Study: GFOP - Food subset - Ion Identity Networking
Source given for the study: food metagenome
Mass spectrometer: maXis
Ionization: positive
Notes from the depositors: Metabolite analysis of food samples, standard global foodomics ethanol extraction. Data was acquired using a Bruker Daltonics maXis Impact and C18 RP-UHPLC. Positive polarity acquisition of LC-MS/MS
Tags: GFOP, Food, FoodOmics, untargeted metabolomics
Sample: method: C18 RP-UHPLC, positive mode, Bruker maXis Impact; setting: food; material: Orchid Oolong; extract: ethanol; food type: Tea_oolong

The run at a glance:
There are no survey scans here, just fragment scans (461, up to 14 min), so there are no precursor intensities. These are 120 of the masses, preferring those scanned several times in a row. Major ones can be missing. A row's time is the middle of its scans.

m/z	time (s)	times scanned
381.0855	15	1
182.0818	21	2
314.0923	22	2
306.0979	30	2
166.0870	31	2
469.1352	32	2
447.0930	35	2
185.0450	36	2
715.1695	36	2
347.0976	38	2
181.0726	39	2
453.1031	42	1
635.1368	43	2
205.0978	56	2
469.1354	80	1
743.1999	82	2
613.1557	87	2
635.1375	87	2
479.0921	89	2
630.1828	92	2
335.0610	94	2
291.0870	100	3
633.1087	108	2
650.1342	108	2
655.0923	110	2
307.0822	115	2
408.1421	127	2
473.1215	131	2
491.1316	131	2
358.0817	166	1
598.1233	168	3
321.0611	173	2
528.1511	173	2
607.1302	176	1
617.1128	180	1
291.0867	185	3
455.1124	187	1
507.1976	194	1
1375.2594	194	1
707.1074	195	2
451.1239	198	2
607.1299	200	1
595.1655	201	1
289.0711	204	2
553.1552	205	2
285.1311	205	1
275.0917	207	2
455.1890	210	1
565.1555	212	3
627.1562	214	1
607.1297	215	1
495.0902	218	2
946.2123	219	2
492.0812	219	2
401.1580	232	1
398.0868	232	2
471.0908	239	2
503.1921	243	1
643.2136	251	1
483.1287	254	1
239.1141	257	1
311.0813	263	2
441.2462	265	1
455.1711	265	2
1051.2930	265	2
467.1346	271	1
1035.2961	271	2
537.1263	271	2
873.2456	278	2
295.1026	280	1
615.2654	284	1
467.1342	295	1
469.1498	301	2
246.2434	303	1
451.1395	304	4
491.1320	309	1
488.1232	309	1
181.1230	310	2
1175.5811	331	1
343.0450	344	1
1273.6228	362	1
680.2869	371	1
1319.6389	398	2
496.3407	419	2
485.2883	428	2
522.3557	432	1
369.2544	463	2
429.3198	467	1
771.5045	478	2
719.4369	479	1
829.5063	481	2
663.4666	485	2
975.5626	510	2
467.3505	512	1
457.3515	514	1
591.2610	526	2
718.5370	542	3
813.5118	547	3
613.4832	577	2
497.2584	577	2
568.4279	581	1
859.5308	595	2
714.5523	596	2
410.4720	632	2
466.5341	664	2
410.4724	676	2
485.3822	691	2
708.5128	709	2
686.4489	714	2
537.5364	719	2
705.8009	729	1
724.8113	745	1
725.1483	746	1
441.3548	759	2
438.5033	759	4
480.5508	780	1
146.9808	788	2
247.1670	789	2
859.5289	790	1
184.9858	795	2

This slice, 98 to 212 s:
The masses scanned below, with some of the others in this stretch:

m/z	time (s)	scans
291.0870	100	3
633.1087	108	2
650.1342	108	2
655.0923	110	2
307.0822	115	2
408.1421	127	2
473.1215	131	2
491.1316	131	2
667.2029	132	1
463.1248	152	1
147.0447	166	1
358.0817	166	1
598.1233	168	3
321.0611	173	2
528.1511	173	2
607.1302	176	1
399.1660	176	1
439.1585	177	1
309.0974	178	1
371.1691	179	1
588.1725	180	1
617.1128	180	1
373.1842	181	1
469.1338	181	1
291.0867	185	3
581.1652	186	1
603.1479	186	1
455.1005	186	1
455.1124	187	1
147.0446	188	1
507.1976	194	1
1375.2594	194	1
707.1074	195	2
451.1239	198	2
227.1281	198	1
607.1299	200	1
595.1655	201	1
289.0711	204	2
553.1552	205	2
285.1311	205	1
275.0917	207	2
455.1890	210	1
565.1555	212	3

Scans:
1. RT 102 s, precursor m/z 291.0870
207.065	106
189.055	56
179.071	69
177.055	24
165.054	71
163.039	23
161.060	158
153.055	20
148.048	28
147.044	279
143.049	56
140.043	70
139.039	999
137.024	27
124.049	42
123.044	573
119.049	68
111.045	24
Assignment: epicatechin, C15H14O6, [M+H]+, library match (level 2). SMILES Oc1cc(O)c2c(c1)OC(c1ccc(O)c(O)c1)C(O)C2 The isomer 3`,4,4`,5,7-Pentahydroxyflavan (Oc1cc(O)c2c(c1)OC(c1ccc(O)c(O)c1)CC2O) fits about as well. Class: Flavonoids.
Peak formulas, by exact mass: m/z 207.065 C11H11O4+ (C4H4O2 lost); m/z 189.055 C11H9O3+; m/z 179.071 C10H11O3+; m/z 177.055 C10H9O3+; m/z 165.054 C9H9O3+; m/z 163.039 C9H7O3+; m/z 161.060 C10H9O2+; m/z 153.055 C8H9O3+; m/z 147.044 C9H7O2+; m/z 143.049 C10H7O+; m/z 139.039 C7H7O3+; m/z 137.024 C7H5O3+; m/z 123.044 C7H7O2+; m/z 119.049 C8H7O+; m/z 111.045 C6H7O2+

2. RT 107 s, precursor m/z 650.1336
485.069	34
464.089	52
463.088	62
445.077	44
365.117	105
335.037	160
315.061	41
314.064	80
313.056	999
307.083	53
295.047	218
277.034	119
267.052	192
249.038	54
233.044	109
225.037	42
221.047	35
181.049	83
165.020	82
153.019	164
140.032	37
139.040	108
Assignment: Tentatively O=C(OC1Cc2c(O)cc3c(c2OC1c1cc(O)c(O)c(O)c1)C1(O)C(=O)OC(C(O)CO)C1(O)O3)c1cc(O)c(O)c(O)c1 (C28H24O17, [M+NH4]+).
Peak formulas, by exact mass: m/z 463.088 C21H19O12+; m/z 445.077 C21H17O11+; m/z 365.117 C25H17O3+; m/z 313.056 C13H13O9+; m/z 307.083 C15H15O7+; m/z 295.047 C13H11O8+; m/z 267.052 C12H11O7+; m/z 233.044 C12H9O5+; m/z 153.019 C7H5O4+; m/z 139.040 C7H7O3+
Candidates for C28H24O17 [M+NH4]+, with the chance of each: 0.50 O=C(OC1Cc2c(O)cc3c(c2OC1c1cc(O)c(O)c(O)c1)C1(O)C(=O)OC(C(O)CO)C1(O)O3)c1cc(O)c(O)c(O)c1; 0.50 something else

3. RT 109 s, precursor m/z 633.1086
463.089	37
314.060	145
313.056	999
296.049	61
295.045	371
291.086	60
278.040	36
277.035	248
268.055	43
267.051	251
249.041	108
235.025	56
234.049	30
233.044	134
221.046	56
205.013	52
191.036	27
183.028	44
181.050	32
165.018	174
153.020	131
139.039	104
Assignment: Comes out with scan 2, and together they fit one molecule, C28H24O17, as [M+NH4]+ there and [M+H]+ here. The ion is then C28H25O17+.
Peak formulas, by exact mass: m/z 313.056 C13H13O9+; m/z 295.045 C13H11O8+; m/z 291.086 C15H15O6+; m/z 277.035 C13H9O7+; m/z 267.051 C12H11O7+; m/z 249.041 C12H9O6+; m/z 235.025 C11H7O6+; m/z 233.044 C12H9O5+; m/z 221.046 C11H9O5+; m/z 165.018 C8H5O4+; m/z 139.039 C7H7O3+
Candidates for C28H24O17 [M+H]+, with the chance of each: 0.37 O=C(OC1Cc2c(O)cc3c(c2OC1c1cc(O)c(O)c(O)c1)C1(O)C(=O)OC(C(O)CO)C1(O)O3)c1cc(O)c(O)c(O)c1; 0.03 O=C1OC(C(O)COc2c(O)cc(O)c3c2OC(c2cc(O)c(O)c(O)c2)C(OC(=O)c2cc(O)c(O)c(O)c2)C3)C(O)=C1O; 0.60 something else

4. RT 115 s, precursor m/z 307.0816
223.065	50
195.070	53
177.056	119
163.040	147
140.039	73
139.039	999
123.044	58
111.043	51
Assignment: [M+H]+ of Epigallocatechin (C15H14O7); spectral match. C1c2c(O)cc(O)cc2OC(c2cc(O)c(O)c(O)c2)C1O.
Peak formulas, by exact mass: m/z 163.040 C9H7O3+; m/z 139.039 C7H7O3+; m/z 123.044 C7H7O2+

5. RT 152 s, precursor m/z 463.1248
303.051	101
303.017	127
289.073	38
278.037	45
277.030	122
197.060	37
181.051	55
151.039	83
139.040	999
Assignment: Ion formula probably C22H23O11+. Class: Flavonoids.
Peak formulas, by exact mass: m/z 303.051 C15H11O7+; m/z 181.051 C9H9O4+; m/z 151.039 C8H7O3+; m/z 139.040 C7H7O3+

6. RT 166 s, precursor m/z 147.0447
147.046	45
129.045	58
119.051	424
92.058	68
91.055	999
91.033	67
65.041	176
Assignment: Ion formula probably C9H7O2+. The call may need more than this one scan.
Peak formulas, by exact mass: m/z 91.055 C7H7+ (C2O2 lost)

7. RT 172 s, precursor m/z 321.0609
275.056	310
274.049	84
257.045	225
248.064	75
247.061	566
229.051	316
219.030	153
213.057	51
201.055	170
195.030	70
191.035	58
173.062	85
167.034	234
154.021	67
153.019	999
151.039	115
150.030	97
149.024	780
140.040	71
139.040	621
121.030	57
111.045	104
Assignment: Tentatively Dihydromyricetin, O=C1c2c(O)cc(O)cc2OC(c2cc(O)c(O)c(O)c2)C1O (C15H12O8, [M+H]+). Class: Flavonoids.
Peak formulas, by exact mass: m/z 275.056 C14H11O6+ (CH2O2 lost); m/z 257.045 C14H9O5+ (CH2O2 + H2O lost); m/z 247.061 C13H11O5+ (C2H2O3 lost); m/z 229.051 C13H9O4+ (C2H4O4 lost); m/z 219.030 C11H7O5+; m/z 201.055 C12H9O3+; m/z 195.030 C9H7O5+; m/z 191.035 C10H7O4+; m/z 167.034 C8H7O4+; m/z 153.019 C7H5O4+; m/z 151.039 C8H7O3+; m/z 149.024 C8H5O3+; m/z 139.040 C7H7O3+; m/z 111.045 C6H7O2+
Candidates for C15H12O8 [M+H]+, with the chance of each: 0.65 Dihydromyricetin, O=C1c2c(O)cc(O)cc2OC(c2cc(O)c(O)c(O)c2)C1O; 0.15 O=C1C(O)c2c(O)cc(O)cc2OC1c1ccc(O)c(O)c1O; 0.05 O=C1c2c(O)cc(O)cc2OC(c2cc(O)c(O)cc2O)C1O; 0.05 O=C1c2c(O)cc(O)cc2OC(c2c(O)cc(O)cc2O)C1O; 0.10 something else

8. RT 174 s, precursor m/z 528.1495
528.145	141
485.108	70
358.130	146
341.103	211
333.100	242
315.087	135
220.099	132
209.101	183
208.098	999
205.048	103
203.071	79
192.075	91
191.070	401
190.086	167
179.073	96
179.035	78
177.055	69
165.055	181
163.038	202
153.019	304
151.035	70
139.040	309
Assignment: C26H26NO11+; most likely C26H25NO11 as [M+H]+. No structure assigned. Class: Flavonoids.
Peak formulas, by exact mass: m/z 485.108 C24H21O11+ (C2H5N lost); m/z 358.130 C19H20NO6+; m/z 341.103 C19H17O6+; m/z 333.100 C20H15NO4+•; m/z 315.087 C17H15O6+; m/z 208.098 C11H14NO3+; m/z 203.071 C12H11O3+; m/z 191.070 C11H11O3+; m/z 179.035 C9H7O4+; m/z 177.055 C10H9O3+; m/z 165.055 C9H9O3+; m/z 153.019 C7H5O4+; m/z 139.040 C7H7O3+
Candidates for C26H25NO11 [M+H]+, with the chance of each: 0.16 O=C(OC1Cc2c(O)cc(O)c(C3CCCN3)c2OC1c1cc(O)c(O)c(O)c1)c1cc(O)c(O)c(O)c1 (in silico); 0.04 O=C(OC1Cc2c(cc(O)c(C3CCCN3)c2O)OC1c1cc(O)c(O)c(O)c1)c1cc(O)c(O)c(O)c1 (in silico); 0.80 something else

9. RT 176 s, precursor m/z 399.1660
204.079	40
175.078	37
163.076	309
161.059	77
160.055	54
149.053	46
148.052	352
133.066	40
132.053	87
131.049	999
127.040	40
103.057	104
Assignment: C19H27O9+; most likely C19H26O9 as [M+H]+. No structure assigned.
Peak formulas, by exact mass: m/z 163.076 C10H11O2+; m/z 148.052 C9H8O2+•; m/z 133.066 C9H9O+; m/z 131.049 C9H7O+

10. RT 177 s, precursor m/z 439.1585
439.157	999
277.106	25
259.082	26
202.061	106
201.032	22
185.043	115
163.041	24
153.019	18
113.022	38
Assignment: C19H28NaO10+; most likely C19H28O10 as [M+Na]+. No structure assigned.
Peak formulas, by exact mass: m/z 439.157 C19H28NaO10+ (precursor); m/z 277.106 C13H18NaO5+; m/z 259.082 C11H15O7+; m/z 202.061 C10H11NaO3+•; m/z 185.043 C6H10NaO5+; m/z 153.019 C7H5O4+; m/z 113.022 C3H6NaO3+
Candidates for C19H28O10 [M+Na]+, with the chance of each: 0.34 COc1cc(C=CCO)ccc1OC(CO)COC1OC(CO)C(O)C(O)C1O; 0.66 something else

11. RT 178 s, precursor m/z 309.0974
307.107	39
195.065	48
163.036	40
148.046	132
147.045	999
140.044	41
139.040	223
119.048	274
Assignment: The ion is C15H17O7+.
Peak formulas, by exact mass: m/z 195.065 C10H11O4+; m/z 147.045 C9H7O2+; m/z 139.040 C7H7O3+

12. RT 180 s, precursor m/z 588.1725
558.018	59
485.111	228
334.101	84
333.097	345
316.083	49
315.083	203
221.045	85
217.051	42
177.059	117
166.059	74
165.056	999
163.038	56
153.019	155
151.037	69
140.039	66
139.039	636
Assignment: The ion is C28H30NO13+.
Peak formulas, by exact mass: m/z 485.111 C24H21O11+; m/z 333.097 C17H17O7+; m/z 316.083 C16H14NO6+; m/z 221.045 C11H9O5+; m/z 217.051 C12H9O4+; m/z 177.059 C13H7N+•; m/z 165.056 C9H9O3+; m/z 153.019 C7H5O4+; m/z 139.039 C7H7O3+

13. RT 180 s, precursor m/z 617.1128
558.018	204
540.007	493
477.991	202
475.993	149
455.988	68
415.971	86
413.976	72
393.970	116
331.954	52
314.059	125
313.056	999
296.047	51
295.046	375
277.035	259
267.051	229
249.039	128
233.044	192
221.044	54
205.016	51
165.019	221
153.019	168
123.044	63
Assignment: C28H25O16+; most likely C28H24O16 as [M+H]+. No structure assigned. Class: Flavonoids.
Peak formulas, by exact mass: m/z 313.056 C13H13O9+; m/z 295.046 C13H11O8+; m/z 277.035 C13H9O7+; m/z 267.051 C12H11O7+; m/z 233.044 C12H9O5+; m/z 221.044 C11H9O5+; m/z 165.019 C8H5O4+; m/z 153.019 C7H5O4+; m/z 123.044 C7H7O2+

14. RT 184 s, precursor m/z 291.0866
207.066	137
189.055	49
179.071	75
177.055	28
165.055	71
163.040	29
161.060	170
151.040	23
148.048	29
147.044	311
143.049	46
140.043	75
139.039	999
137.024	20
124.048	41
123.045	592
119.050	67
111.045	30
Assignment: [M+H]+ of epicatechin (C15H14O6); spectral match. Oc1cc(O)c2c(c1)OC(c1ccc(O)c(O)c1)C(O)C2 Alternative with the same formula: 3`,4,4`,5,7-Pentahydroxyflavan (Oc1cc(O)c2c(c1)OC(c1ccc(O)c(O)c1)CC2O).
Peak formulas, by exact mass: m/z 207.066 C11H11O4+ (C4H4O2 lost); m/z 189.055 C11H9O3+; m/z 179.071 C10H11O3+; m/z 177.055 C10H9O3+; m/z 165.055 C9H9O3+; m/z 163.040 C9H7O3+; m/z 161.060 C10H9O2+; m/z 151.040 C8H7O3+; m/z 147.044 C9H7O2+; m/z 143.049 C10H7O+; m/z 139.039 C7H7O3+; m/z 137.024 C7H5O3+; m/z 123.045 C7H7O2+; m/z 119.050 C8H7O+; m/z 111.045 C6H7O2+

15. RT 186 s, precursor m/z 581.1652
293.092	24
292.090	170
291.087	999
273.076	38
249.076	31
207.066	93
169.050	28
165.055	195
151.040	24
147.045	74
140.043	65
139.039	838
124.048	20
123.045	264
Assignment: Appears at about the same time as scan 14, and the two masses fit one molecule, C15H14O6, as [M+H]+ there and [2M+H]+ here. That would make the ion C30H29O12+.
Peak formulas, by exact mass: m/z 291.087 C15H15O6+; m/z 207.066 C11H11O4+; m/z 165.055 C9H9O3+; m/z 147.045 C9H7O2+; m/z 139.039 C7H7O3+; m/z 123.045 C7H7O2+

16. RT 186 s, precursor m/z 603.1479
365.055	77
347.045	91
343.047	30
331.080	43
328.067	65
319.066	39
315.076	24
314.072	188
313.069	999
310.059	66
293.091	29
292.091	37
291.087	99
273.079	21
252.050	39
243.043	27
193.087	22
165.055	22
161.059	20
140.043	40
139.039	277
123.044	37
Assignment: Appears at about the same time as scan 14, and together they fit one molecule, C15H14O6, as [M+H]+ there and [2M+Na]+ here. That would make the ion C30H28NaO12+.
Peak formulas, by exact mass: m/z 331.080 C15H16NaO7+; m/z 313.069 C15H14NaO6+; m/z 291.087 C15H15O6+; m/z 139.039 C7H7O3+

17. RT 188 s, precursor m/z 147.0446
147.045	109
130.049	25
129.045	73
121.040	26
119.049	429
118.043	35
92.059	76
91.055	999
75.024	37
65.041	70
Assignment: The ion is C9H7O2+.
Peak formulas, by exact mass: m/z 147.045 C9H7O2+ (precursor); m/z 119.049 C8H7O+ (CO lost); m/z 91.055 C7H7+ (C2O2 lost)

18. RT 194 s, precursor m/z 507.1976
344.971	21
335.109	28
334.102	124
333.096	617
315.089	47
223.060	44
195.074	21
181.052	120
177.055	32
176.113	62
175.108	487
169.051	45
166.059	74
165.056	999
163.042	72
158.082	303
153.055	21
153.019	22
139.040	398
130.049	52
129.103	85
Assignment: C24H31N2O10+; most likely C24H30N2O10 as [M+H]+. No structure assigned.
Peak formulas, by exact mass: m/z 223.060 C11H11O5+; m/z 175.108 C7H15N2O3+; m/z 169.051 C8H9O4+; m/z 165.056 C9H9O3+; m/z 158.082 C7H12NO3+; m/z 139.040 C7H7O3+; m/z 129.103 C6H13N2O+

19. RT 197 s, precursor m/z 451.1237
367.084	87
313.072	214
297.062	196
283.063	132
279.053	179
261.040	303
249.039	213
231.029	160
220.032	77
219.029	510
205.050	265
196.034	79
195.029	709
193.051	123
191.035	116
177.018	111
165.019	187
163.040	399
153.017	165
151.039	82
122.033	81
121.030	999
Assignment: Tentatively 6C-glucosyl-2-hydroxynaringenin, O=C(CC(=O)c1c(O)cc(O)c(C2OC(CO)C(O)C(O)C2O)c1O)c1ccc(O)cc1 (C21H22O11, [M+H]+).
Peak formulas, by exact mass: m/z 367.084 C20H15O7+; m/z 313.072 C17H13O6+; m/z 297.062 C13H13O8+; m/z 261.040 C13H9O6+; m/z 231.029 C12H7O5+; m/z 219.029 C11H7O5+; m/z 205.050 C11H9O4+; m/z 195.029 C9H7O5+; m/z 193.051 C10H9O4+; m/z 191.035 C10H7O4+; m/z 177.018 C9H5O4+; m/z 165.019 C8H5O4+; m/z 163.040 C9H7O3+; m/z 151.039 C8H7O3+; m/z 121.030 C7H5O2+
Candidates for C21H22O11 [M+H]+, with the chance of each: 0.56 6C-glucosyl-2-hydroxynaringenin, O=C(CC(=O)c1c(O)cc(O)c(C2OC(CO)C(O)C(O)C2O)c1O)c1ccc(O)cc1; 0.05 O=C1CC(O)(c2ccc(O)cc2)Oc2c1c(O)cc(O)c2C1OC(CO)C(O)C(O)C1O; 0.39 something else

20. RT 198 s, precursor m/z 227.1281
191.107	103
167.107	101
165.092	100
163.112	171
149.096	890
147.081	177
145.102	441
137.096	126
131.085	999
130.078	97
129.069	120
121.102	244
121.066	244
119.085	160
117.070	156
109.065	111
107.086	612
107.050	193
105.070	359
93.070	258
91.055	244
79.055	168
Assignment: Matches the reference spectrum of 12-hydroxyjasmonic acid. Formula C12H18O4, ion [M+H]+, structure O=C(O)CC1CCC(=O)C1CC=CCCO. Isomers are not excluded.
Peak formulas, by exact mass: m/z 191.107 C12H15O2+ (2 H2O lost); m/z 167.107 C10H15O2+ (C2H4O2 lost); m/z 165.092 C10H13O2+ (C2H6O2 lost); m/z 163.112 C11H15O+ (CH2O2 + H2O lost); m/z 149.096 C10H13O+ (C2H6O3 lost); m/z 147.081 C10H11O+; m/z 145.102 C11H13+; m/z 137.096 C9H13O+ (C3H6O3 lost); m/z 131.085 C10H11+; m/z 121.102 C9H13+; m/z 121.066 C8H9O+; m/z 119.085 C9H11+; m/z 117.070 C9H9+; m/z 109.065 C7H9O+; m/z 107.086 C8H11+; m/z 107.050 C7H7O+; m/z 105.070 C8H9+; m/z 93.070 C7H9+; m/z 91.055 C7H7+; m/z 79.055 C6H7+

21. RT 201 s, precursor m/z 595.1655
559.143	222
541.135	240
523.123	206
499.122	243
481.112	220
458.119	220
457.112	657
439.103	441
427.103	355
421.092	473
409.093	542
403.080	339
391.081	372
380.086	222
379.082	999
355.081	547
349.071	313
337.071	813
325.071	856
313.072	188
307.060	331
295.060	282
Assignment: Vicenin 2, C27H30O15, [M+H]+, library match (level 2). SMILES C1(O)C(O)C(CO)OC(c2c(O)c(C3OC(CO)C(O)C(O)C3O)c(O)c3c(=O)cc(-c4ccc(O)cc4)oc23)C1O The spectrum does not separate it from 5,7-dihydroxy-3-(4-hydroxyphenyl)-6,8-bis[3,4,5-trihydroxy-6-(hydroxymethyl)oxan-2-yl]chromen-4-one (O=c1c(-c2ccc(O)cc2)coc2c(C3OC(CO)C(O)C(O)C3O)c(O)c(C3OC(CO)C(O)C(O)C3O)c(O)c12).
Peak formulas, by exact mass: m/z 541.135 C27H25O12+ (3 H2O lost); m/z 523.123 C27H23O11+; m/z 427.103 C22H19O9+; m/z 355.081 C19H15O7+; m/z 337.071 C19H13O6+; m/z 325.071 C18H13O6+; m/z 313.072 C17H13O6+; m/z 307.060 C18H11O5+; m/z 295.060 C17H11O5+

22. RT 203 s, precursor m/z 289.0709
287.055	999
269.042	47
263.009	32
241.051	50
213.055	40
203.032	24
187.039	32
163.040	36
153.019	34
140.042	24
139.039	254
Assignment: The ion is C15H13O6+.

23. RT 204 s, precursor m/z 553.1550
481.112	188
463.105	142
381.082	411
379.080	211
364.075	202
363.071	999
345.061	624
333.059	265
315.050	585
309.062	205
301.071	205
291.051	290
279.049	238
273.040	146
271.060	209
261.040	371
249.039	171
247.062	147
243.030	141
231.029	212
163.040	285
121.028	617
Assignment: C25H29O14+; most likely C25H28O14 as [M+H]+. No structure assigned.
Peak formulas, by exact mass: m/z 481.112 C25H21O10+; m/z 463.105 C25H19O9+; m/z 381.082 C17H17O10+; m/z 363.071 C17H15O9+; m/z 345.061 C17H13O8+; m/z 315.050 C16H11O7+; m/z 309.062 C14H13O8+; m/z 301.071 C16H13O6+; m/z 291.051 C14H11O7+; m/z 273.040 C14H9O6+; m/z 261.040 C13H9O6+; m/z 243.030 C13H7O5+; m/z 231.029 C12H7O5+; m/z 163.040 C9H7O3+; m/z 121.028 C7H5O2+

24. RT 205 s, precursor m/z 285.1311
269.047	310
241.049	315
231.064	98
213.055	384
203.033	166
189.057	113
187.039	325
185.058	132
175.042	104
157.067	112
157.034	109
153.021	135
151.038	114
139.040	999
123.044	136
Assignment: No confident match or formula.

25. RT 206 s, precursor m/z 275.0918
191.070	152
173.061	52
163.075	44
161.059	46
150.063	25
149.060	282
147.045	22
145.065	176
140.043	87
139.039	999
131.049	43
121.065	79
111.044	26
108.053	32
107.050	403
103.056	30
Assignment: Neutral formula C15H14O5 ([M+H]+); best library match Afzelechin, SMILES Oc1ccc(C2Oc3cc(O)cc(O)c3CC2O)cc1. Regioisomers cannot be ruled out by MS2.
Peak formulas, by exact mass: m/z 191.070 C11H11O3+ (C4H4O2 lost); m/z 173.061 C11H9O2+; m/z 163.075 C10H11O2+; m/z 149.060 C9H9O2+; m/z 147.045 C9H7O2+; m/z 145.065 C10H9O+; m/z 139.039 C7H7O3+; m/z 121.065 C8H9O+; m/z 111.044 C6H7O2+; m/z 107.050 C7H7O+ hydroxybenzyl; m/z 103.056 C8H7+

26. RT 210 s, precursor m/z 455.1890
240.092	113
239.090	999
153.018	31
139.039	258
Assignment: Ion formula probably C20H32NaO10+.
Peak formulas, by exact mass: m/z 239.090 C10H16NaO5+; m/z 139.039 C7H7O3+

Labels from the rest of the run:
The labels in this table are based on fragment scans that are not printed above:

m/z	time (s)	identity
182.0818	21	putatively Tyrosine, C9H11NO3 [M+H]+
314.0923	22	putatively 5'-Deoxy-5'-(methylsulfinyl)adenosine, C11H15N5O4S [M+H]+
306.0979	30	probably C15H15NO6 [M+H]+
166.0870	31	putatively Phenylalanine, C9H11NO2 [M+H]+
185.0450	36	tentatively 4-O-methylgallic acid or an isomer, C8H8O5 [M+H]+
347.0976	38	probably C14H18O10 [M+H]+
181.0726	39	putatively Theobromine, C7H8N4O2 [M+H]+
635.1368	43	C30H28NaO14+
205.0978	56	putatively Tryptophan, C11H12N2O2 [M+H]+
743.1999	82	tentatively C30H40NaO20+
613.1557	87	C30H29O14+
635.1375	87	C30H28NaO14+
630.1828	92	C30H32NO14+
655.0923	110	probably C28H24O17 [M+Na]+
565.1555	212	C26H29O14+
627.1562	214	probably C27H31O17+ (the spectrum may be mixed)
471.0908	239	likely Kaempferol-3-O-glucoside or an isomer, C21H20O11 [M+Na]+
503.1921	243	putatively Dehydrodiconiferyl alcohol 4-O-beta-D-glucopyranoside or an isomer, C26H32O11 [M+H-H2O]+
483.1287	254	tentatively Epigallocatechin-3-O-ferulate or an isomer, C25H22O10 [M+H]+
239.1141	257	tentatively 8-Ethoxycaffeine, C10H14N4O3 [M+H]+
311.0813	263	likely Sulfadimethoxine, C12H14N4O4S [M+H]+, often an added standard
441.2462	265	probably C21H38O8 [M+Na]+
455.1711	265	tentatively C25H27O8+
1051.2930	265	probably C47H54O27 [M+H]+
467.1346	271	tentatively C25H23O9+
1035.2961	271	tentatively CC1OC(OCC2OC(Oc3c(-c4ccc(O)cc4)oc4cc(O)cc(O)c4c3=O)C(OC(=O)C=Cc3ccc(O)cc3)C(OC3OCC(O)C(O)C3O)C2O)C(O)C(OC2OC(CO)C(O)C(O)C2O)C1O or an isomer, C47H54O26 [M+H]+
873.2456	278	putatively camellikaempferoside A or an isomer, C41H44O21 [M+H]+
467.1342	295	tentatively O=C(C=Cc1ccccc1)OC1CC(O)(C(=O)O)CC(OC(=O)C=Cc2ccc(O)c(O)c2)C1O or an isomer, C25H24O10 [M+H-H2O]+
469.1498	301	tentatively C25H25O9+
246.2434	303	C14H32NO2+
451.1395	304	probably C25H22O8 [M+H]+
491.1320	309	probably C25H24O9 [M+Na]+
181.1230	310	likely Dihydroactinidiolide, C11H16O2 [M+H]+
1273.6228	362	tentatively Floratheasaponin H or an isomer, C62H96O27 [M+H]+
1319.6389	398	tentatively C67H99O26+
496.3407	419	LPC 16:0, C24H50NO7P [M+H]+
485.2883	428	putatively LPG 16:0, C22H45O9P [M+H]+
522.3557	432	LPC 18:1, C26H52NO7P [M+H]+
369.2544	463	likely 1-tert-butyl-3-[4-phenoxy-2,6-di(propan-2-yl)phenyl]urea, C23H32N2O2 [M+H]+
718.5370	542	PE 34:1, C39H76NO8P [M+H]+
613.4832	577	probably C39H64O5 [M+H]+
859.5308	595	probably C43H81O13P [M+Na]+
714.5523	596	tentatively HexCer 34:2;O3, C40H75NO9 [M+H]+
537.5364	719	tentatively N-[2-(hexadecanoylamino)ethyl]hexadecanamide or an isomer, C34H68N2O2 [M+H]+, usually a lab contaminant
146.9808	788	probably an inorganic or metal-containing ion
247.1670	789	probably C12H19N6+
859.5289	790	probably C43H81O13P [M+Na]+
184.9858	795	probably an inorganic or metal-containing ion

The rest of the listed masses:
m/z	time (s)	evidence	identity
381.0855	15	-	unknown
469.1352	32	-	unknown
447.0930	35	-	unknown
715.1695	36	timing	probably [2M+Na]+ of the molecule that gives 347.0976 (C14H18O10)
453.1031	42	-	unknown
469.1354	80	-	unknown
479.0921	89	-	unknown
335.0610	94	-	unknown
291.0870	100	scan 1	putatively epicatechin or an isomer, C15H14O6 [M+H]+
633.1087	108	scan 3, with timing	probably [M+H]+ of the molecule that gives 650.1342 (C28H24O17)
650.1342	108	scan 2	tentatively O=C(OC1Cc2c(O)cc3c(c2OC1c1cc(O)c(O)c(O)c1)C1(O)C(=O)OC(C(O)CO)C1(O)O3)c1cc(O)c(O)c(O)c1, C28H24O17 [M+NH4]+
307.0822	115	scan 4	putatively Epigallocatechin, C15H14O7 [M+H]+
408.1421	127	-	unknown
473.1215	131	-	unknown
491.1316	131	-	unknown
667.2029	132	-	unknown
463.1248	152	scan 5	tentatively C22H23O11+
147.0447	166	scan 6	tentatively C9H7O2+
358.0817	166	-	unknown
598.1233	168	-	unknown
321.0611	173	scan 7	tentatively Dihydromyricetin, C15H12O8 [M+H]+
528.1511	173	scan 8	probably C26H25NO11 [M+H]+
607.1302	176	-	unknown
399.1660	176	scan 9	probably C19H26O9 [M+H]+
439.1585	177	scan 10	probably C19H28O10 [M+Na]+
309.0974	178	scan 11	C15H17O7+
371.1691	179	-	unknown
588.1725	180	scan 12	C28H30NO13+
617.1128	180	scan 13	probably C28H24O16 [M+H]+
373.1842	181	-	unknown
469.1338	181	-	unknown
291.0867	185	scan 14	putatively epicatechin or an isomer, C15H14O6 [M+H]+
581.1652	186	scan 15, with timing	probably [2M+H]+ of the molecule that gives 291.0867 (putatively epicatechin or an isomer)
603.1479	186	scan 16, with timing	probably [2M+Na]+ of the molecule that gives 291.0867 (putatively epicatechin or an isomer)
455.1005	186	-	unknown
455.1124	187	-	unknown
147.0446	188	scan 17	C9H7O2+
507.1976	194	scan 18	probably C24H30N2O10 [M+H]+
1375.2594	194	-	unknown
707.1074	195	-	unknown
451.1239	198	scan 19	tentatively 6C-glucosyl-2-hydroxynaringenin, C21H22O11 [M+H]+
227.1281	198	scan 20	putatively 12-hydroxyjasmonic acid, C12H18O4 [M+H]+
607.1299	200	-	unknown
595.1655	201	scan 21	putatively Vicenin 2 or an isomer, C27H30O15 [M+H]+
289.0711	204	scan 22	probably C15H13O6+
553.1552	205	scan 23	probably C25H28O14 [M+H]+
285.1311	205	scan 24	unknown
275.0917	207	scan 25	putatively Afzelechin, C15H14O5 [M+H]+
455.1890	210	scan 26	tentatively C20H32NaO10+
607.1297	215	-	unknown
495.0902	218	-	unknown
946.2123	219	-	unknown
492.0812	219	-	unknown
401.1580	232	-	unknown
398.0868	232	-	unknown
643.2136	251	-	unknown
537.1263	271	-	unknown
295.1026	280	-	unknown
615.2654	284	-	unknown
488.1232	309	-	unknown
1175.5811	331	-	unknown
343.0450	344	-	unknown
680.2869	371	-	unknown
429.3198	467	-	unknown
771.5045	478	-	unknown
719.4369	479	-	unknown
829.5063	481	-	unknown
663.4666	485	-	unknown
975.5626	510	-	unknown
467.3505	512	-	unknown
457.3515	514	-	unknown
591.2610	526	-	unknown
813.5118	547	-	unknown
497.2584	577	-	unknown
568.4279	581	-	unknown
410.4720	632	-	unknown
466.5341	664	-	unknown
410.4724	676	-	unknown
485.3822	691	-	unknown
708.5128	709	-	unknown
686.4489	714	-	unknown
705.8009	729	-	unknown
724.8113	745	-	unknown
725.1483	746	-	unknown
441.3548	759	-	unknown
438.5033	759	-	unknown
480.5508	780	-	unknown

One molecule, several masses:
- At 38 s, 2 masses probably come from one molecule, C14H18O10: 347.0976 [M+H]+ and 715.1695 [2M+Na]+.
- At 108 s, 2 masses probably come from one molecule, tentatively O=C(OC1Cc2c(O)cc3c(c2OC1c1cc(O)c(O)c(O)c1)C1(O)C(=O)OC(C(O)CO)C1(O)O3)c1cc(O)c(O)c(O)c1 (C28H24O17): 650.1342 [M+NH4]+ and 633.1087 [M+H]+.
- At 185 s, 3 masses probably come from one molecule, putatively epicatechin or an isomer (C15H14O6): 291.0867 [M+H]+, 581.1652 [2M+H]+ and 603.1479 [2M+Na]+.